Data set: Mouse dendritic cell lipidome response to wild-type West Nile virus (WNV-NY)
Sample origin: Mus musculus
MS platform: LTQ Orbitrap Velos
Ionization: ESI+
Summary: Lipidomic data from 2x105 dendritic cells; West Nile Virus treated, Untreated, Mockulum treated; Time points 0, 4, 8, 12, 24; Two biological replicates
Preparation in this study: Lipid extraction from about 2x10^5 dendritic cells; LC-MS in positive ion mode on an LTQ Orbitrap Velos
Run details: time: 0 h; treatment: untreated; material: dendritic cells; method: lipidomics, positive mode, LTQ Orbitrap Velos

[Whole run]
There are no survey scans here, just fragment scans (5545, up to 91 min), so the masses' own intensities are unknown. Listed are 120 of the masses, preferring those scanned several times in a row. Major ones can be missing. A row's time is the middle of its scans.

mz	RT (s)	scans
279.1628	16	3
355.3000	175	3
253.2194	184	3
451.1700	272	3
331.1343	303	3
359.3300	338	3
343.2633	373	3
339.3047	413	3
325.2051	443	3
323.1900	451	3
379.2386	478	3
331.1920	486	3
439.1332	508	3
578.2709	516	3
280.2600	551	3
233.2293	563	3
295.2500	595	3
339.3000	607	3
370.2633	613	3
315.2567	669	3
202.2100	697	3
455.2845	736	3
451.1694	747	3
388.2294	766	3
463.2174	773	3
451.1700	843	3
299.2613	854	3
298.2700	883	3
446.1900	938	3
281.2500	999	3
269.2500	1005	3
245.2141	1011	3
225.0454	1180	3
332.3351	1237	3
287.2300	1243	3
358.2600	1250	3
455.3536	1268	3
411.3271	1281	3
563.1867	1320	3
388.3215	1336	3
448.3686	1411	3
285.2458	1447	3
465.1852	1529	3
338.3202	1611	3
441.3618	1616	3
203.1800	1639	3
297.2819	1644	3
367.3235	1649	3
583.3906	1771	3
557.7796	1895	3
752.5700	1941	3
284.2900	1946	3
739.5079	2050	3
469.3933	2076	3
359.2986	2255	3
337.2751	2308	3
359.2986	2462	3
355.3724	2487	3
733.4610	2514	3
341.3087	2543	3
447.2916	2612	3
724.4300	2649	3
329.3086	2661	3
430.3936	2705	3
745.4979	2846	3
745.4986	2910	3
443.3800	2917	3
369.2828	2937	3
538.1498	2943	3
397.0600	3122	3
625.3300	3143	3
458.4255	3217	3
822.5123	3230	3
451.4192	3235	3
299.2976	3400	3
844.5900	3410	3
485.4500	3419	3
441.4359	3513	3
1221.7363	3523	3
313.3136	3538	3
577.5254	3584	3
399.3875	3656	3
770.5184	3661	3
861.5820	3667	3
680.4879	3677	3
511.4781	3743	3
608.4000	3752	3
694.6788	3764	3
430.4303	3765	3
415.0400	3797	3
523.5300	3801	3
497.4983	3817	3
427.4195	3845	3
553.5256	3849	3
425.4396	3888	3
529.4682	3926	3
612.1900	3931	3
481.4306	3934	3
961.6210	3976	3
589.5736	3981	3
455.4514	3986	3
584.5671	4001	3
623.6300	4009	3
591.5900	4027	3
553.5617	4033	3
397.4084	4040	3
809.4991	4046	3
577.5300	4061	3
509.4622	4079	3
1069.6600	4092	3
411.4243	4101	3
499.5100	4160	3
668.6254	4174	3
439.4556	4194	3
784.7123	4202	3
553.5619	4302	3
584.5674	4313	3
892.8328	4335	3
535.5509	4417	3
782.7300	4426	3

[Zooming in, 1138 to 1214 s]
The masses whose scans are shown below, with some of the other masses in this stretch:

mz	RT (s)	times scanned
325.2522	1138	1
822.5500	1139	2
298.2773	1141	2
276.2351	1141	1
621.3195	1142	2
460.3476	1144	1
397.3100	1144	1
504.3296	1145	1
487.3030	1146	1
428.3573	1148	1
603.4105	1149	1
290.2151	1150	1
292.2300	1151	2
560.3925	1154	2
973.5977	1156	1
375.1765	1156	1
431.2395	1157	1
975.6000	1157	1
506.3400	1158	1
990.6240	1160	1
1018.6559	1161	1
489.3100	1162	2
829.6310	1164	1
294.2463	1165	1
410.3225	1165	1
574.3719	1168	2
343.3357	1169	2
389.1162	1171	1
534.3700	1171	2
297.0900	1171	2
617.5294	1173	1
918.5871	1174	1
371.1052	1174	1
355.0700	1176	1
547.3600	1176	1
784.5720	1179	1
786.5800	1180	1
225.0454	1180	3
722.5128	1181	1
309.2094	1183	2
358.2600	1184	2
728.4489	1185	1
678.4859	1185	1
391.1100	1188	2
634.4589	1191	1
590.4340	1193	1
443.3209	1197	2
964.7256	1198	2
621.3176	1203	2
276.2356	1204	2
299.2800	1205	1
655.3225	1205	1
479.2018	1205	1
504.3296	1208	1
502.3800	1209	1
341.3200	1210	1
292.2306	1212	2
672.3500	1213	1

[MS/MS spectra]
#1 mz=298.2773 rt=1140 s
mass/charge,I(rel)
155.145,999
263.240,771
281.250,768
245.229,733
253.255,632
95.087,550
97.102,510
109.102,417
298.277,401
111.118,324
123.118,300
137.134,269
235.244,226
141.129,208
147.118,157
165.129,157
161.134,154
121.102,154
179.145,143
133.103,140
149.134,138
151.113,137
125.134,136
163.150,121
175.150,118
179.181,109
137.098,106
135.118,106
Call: Best ion formula, uncertain: C18H36NO2+. This scan alone may not settle the call. Confidence 0.75.
Peak assignments: 95.087 C7H11+ | 97.102 C7H13+ | 109.102 C8H13+ | 111.118 C8H15+ | 121.102 C9H13+ | 123.118 C9H15+ | 125.134 C9H17+ | 133.103 C10H13+ | 135.118 C10H15+ | 137.098 C9H13O+ | 137.134 C10H17+ | 141.129 C9H17O+ | 147.118 C11H15+ | 149.134 C11H17+ | 151.113 C10H15O+ | 155.145 C10H19O+ | 161.134 C12H17+ | 163.150 C12H19+ | 179.181 C13H23+ | 235.244 C17H31+ (loss of CH5NO2) | 245.229 C18H29+ (loss of 2 H2O + NH3) | 253.255 C17H33O+ (loss of CH3NO) | 263.240 C18H31O+ (loss of H2O + NH3) | 281.250 C18H33O2+ (loss of NH3) | 298.277 C18H36NO2+ precursor

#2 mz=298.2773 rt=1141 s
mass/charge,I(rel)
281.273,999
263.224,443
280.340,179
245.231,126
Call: The ion is C18H36NO2+. This scan alone may not settle the call. Confidence 0.94.
Candidates for C18H35NO2 [M+H]+, with the chance of each: 0.11 CCCCCCCCCC(=O)CCCCCCCC(N)=O (in silico) | 0.89 none of these
Peak assignments: 245.231 C18H29+ (loss of 2 H2O + NH3)

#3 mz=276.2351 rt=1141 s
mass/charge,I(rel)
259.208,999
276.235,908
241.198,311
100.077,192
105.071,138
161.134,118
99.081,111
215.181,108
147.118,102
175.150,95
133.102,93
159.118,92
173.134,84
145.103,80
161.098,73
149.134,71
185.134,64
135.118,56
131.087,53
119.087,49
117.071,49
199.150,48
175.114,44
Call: A weak lead: FA 18:4 amide, C18H29NO, [M+H]+. Confidence 0.58.
Peak assignments: 99.081 C6H11O+ | 100.077 C5H10NO+ | 105.071 C8H9+ | 117.071 C9H9+ | 119.087 C9H11+ | 131.087 C10H11+ | 133.102 C10H13+ | 135.118 C10H15+ | 145.103 C11H13+ | 147.118 C11H15+ | 149.134 C11H17+ | 159.118 C12H15+ | 161.098 C11H13O+ | 161.134 C12H17+ | 173.134 C13H17+ | 175.114 C12H15O+ | 175.150 C13H19+ | 199.150 C15H19+ | 215.181 C16H23+ (loss of C2H7NO) | 241.198 C18H25+ (loss of H2O + NH3) | 259.208 C18H27O+ (loss of NH3) | 276.235 C18H30NO+ precursor

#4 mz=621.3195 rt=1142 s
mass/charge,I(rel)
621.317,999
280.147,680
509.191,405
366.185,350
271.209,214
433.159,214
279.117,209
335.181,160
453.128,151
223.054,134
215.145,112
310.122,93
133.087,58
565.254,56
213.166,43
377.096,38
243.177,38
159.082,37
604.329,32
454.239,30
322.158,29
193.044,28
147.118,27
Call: C33H51O7P2+; most likely C33H50O7P2 as [M+H]+. No structure assigned. Confidence 0.91. Class: Benzene and substituted derivatives.
Peak assignments: 147.118 C11H15+ | 159.082 C11H11O+ | 213.166 C16H21+ | 215.145 C15H19O+ | 243.177 C17H23O+ | 271.209 C19H27O+ | 377.096 C15H23O7P2+ | 433.159 C19H31O7P2+ | 453.128 C21H27O7P2+ | 509.191 C25H35O7P2+ | 565.254 C29H43O7P2+ (loss of C4H8) | 621.317 C33H51O7P2+ precursor

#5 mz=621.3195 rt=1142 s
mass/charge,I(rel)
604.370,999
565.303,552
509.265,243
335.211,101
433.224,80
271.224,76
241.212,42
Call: The ion is C33H51O7P2+. This scan alone may not settle the call. Some main peaks are unassigned, so the spectrum may be mixed.

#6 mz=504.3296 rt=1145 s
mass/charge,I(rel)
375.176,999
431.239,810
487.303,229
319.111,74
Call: Best ion formula, uncertain: C29H47NO4P+. Confidence 0.59.
Candidates for C29H43O4P [M+NH4]+, with the chance of each: 0.47 CC(C)(C)c1cc2c(c(C(C)(C)C)c1)OP(=O)(O)Oc1c(cc(C(C)(C)C)cc1C(C)(C)C)C2 | 0.53 none of these
Peak assignments: 319.111 C17H20O4P+ | 375.176 C21H28O4P+ | 431.239 C25H36O4P+ (loss of C4H11N) | 487.303 C29H44O4P+ (loss of NH3)

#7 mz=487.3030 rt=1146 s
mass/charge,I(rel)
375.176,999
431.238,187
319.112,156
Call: C29H44O4P+; most likely C29H43O4P as [M+H]+. No structure assigned. Confidence 0.92.
Candidates for C29H43O4P [M+H]+, with the chance of each: 0.53 CC(C)(C)c1cc2c(c(C(C)(C)C)c1)OP(=O)(O)Oc1c(cc(C(C)(C)C)cc1C(C)(C)C)C2 | 0.04 CC(C)(C)c1ccc2c(C(C)(C)C)c1Cc1c(C(C)(C)C)ccc(c1C(C)(C)C)OP(=O)(O)O2 | 0.04 COP1(=O)Oc2c(cc(C(C)(C)C)cc2C(C)(C)C)-c2cc(C(C)(C)C)cc(C(C)(C)C)c2O1 | 0.04 CC(C)(C)c1cc2c(c(C(C)(C)C)c1)Cc1c(cc(C(C)(C)C)cc1C(C)(C)C)OP(=O)(O)O2 | 0.35 none of these
Peak assignments: 319.112 C17H20O4P+ | 375.176 C21H28O4P+ | 431.238 C25H36O4P+ (loss of C4H8)

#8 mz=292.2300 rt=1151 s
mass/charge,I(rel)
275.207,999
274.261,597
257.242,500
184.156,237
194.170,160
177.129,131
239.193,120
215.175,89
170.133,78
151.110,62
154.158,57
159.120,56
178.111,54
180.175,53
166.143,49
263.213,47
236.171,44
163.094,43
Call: Best ion formula, uncertain: C18H30NO2+. This scan alone may not settle the call. Confidence 0.72.
Peak assignments: 159.120 C12H15+ | 177.129 C12H17O+ | 180.175 C12H22N+ | 275.207 C18H27O2+ (loss of NH3)

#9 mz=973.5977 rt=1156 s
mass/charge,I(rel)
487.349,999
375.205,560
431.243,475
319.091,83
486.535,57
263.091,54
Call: C58H87O8P2+; most likely C29H43O4P as [2M+H]+. No structure assigned. This ion alone may not settle the call. Confidence 0.71.

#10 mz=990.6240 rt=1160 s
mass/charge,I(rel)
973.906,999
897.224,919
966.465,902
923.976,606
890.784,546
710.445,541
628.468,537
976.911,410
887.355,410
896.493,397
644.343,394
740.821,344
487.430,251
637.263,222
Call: Best ion formula, uncertain: C58H90NO8P2+. This ion alone may not settle the call. Some main peaks are unassigned, so the spectrum may be mixed.

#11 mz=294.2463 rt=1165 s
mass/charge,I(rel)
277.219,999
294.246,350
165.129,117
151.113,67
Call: The ion is C18H32NO2+. Confidence 1.00.
Peak assignments: 151.113 C10H15O+ | 165.129 C11H17O+ | 277.219 C18H29O2+ (loss of NH3) | 294.246 C18H32NO2+ precursor

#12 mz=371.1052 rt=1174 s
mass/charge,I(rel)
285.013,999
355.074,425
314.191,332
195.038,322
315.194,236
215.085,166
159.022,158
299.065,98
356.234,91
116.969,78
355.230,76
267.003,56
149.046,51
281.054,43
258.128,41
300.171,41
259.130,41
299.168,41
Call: Likely siloxane background ion. This scan alone may not settle the call. Confidence 0.93.

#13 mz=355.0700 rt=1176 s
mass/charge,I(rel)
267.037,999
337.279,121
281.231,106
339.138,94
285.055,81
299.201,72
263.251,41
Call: Likely inorganic or metal-containing ion. This scan alone may not settle the call. Confidence 0.66.

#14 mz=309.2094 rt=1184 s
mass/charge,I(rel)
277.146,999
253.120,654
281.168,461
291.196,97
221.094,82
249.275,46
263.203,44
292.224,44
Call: The ion is C18H29O4+. This scan alone may not settle the call. Some main peaks are unassigned, so the spectrum may be mixed.

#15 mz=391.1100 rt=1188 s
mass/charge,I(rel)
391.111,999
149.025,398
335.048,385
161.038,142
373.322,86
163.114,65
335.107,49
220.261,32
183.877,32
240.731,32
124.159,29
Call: Likely metal adduct ion. Confidence 0.56.

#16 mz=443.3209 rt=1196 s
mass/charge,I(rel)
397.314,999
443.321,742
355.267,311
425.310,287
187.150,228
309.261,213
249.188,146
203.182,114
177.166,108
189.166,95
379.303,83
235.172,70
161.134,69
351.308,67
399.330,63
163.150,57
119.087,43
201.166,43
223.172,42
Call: C28H43O4+; most likely C28H42O4 as [M+H]+. No structure assigned. Confidence 0.75.
Peak assignments: 119.087 C9H11+ | 161.134 C12H17+ | 163.150 C12H19+ | 177.166 C13H21+ | 187.150 C14H19+ | 189.166 C14H21+ | 201.166 C15H21+ | 203.182 C15H23+ | 223.172 C14H23O2+ | 235.172 C15H23O2+ | 249.188 C16H25O2+ | 309.261 C23H33+ | 351.308 C26H39+ (loss of C2H4O4) | 355.267 C24H35O2+ (loss of C4H8O2) | 379.303 C27H39O+ (loss of CH2O2 + H2O) | 397.314 C27H41O2+ (loss of CH2O2) | 399.330 C27H43O2+ (loss of CO2) | 425.310 C28H41O3+ (loss of H2O) | 443.321 C28H43O4+ precursor

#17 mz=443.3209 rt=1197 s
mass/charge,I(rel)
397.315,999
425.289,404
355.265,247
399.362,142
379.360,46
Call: C28H43O4+; most likely C28H42O4 as [M+H]+. No structure assigned. This scan alone may not settle the call. Confidence 0.71.
Peak assignments: 355.265 C24H35O2+ (loss of C4H8O2) | 397.315 C27H41O2+ (loss of CH2O2)

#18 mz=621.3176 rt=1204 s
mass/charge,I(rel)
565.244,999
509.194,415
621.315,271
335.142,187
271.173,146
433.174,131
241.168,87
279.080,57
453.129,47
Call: The ion is C33H51O7P2+. This scan alone may not settle the call.

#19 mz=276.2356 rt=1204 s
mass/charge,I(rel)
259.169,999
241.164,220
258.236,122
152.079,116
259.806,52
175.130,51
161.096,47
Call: The ion is C18H30NO+. This scan alone may not settle the call. Some main peaks are unassigned, so the spectrum may be mixed.

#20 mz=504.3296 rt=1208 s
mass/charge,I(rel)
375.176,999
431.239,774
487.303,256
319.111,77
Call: Best ion formula, uncertain: C29H47NO4P+. Confidence 0.59.
Candidates for C29H43O4P [M+NH4]+, with the chance of each: 0.47 CC(C)(C)c1cc2c(c(C(C)(C)C)c1)OP(=O)(O)Oc1c(cc(C(C)(C)C)cc1C(C)(C)C)C2 | 0.53 none of these
Peak assignments: 319.111 C17H20O4P+ | 375.176 C21H28O4P+ | 431.239 C25H36O4P+ (loss of C4H11N) | 487.303 C29H44O4P+ (loss of NH3)

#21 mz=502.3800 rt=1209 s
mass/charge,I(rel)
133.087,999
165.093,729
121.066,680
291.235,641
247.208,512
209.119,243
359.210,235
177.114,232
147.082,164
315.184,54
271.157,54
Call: [M+NH4]+ of C27H48O7; a weak lead is CCCCCCCCCc1ccc(OCCOCCOCCOCCOCCOCCO)cc1 or something close to it. Confidence 0.52. Class: Benzene and substituted derivatives.
Candidates for C27H48O7 [M+NH4]+, with the chance of each: 0.37 CCCCCCCCCc1ccc(OCCOCCOCCOCCOCCOCCO)cc1 | 0.29 CCCCCCC(C)(C)c1ccc(OCCOCCOCCOCCOCCOCCO)cc1 | 0.04 CCC(C)CCC(CC)c1ccc(OCCOCCOCCOCCOCCOCCO)cc1 | 0.30 none of these
Peak assignments: 121.066 C8H9O+ | 147.082 C10H11O+ | 165.093 C10H13O2+ | 209.119 C12H17O3+ | 247.208 C17H27O+ | 271.157 C14H23O5+ | 315.184 C16H27O6+ | 359.210 C18H31O7+

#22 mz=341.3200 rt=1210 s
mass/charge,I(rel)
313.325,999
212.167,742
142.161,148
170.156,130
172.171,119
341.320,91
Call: C20H41N2O2+; most likely C20H40N2O2 as [M+H]+. No structure assigned. Confidence 0.99.
Peak assignments: 142.161 C9H20N+ | 170.156 C10H20NO+ | 172.171 C10H22NO+ | 212.167 C12H22NO2+ | 313.325 C19H41N2O+ (loss of CO) | 341.320 C20H41N2O2+ precursor

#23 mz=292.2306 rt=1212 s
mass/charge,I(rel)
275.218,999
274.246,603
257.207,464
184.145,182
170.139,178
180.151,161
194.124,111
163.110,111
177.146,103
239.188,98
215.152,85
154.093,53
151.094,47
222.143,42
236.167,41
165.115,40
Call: The ion is C18H30NO2+. This scan alone may not settle the call. Some main peaks are unassigned, so the spectrum may be mixed.

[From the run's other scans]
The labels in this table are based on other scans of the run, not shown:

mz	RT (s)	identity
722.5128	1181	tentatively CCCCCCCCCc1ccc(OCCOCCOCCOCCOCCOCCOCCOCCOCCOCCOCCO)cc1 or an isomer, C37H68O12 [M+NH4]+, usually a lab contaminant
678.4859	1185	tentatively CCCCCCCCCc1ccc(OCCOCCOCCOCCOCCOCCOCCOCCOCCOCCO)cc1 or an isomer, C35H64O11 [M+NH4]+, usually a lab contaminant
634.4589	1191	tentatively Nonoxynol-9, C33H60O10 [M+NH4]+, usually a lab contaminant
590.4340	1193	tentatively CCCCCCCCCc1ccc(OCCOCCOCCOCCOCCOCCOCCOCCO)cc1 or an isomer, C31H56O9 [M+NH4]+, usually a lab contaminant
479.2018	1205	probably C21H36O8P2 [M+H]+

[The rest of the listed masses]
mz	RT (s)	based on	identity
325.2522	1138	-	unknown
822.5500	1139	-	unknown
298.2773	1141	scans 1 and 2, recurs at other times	tentatively C18H36NO2+ (perhaps background, or a peak's tail)
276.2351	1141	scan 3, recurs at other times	tentatively FA 18:4 amide, C18H29NO [M+H]+ (perhaps background, or a peak's tail)
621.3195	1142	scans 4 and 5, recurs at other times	probably C33H50O7P2 [M+H]+ (perhaps background, or a peak's tail)
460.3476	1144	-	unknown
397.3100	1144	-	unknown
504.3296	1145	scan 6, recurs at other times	tentatively C29H47NO4P+ (perhaps background, or a peak's tail)
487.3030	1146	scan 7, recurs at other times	probably C29H43O4P [M+H]+ (perhaps background, or a peak's tail)
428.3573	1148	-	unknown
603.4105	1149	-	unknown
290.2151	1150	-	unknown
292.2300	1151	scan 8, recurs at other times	tentatively C18H30NO2+ (perhaps background, or a peak's tail)
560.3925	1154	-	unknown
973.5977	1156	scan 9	probably C29H43O4P [2M+H]+
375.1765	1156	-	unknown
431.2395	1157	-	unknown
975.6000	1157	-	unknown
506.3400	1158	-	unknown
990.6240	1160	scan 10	tentatively C58H90NO8P2+ (the spectrum may be mixed)
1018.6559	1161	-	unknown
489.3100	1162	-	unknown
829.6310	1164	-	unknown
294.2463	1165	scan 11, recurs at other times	C18H32NO2+ (perhaps background, or a peak's tail)
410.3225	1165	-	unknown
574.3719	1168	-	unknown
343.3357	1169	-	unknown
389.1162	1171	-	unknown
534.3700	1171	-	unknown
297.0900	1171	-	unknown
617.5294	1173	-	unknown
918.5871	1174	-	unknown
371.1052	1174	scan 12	probably a siloxane background ion
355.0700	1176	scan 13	probably an inorganic or metal-containing ion
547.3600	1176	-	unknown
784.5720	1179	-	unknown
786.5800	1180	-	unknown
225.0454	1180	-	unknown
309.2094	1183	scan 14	probably C18H29O4+ (the spectrum may be mixed)
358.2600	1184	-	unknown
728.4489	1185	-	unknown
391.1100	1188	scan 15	probably a metal adduct ion
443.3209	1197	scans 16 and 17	probably C28H42O4 [M+H]+
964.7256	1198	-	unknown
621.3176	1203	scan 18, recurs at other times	probably C33H51O7P2+ (perhaps background, or a peak's tail)
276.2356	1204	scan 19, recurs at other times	probably C18H30NO+ (the spectrum may be mixed) (perhaps background, or a peak's tail)
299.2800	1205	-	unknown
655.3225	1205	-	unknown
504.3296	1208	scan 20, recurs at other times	tentatively C29H47NO4P+ (perhaps background, or a peak's tail)
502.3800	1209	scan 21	tentatively CCCCCCCCCc1ccc(OCCOCCOCCOCCOCCOCCO)cc1 or an isomer, C27H48O7 [M+NH4]+, usually a lab contaminant
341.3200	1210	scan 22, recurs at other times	probably C20H40N2O2 [M+H]+ (perhaps background, or a peak's tail)
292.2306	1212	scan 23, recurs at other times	probably C18H30NO2+ (the spectrum may be mixed) (perhaps background, or a peak's tail)
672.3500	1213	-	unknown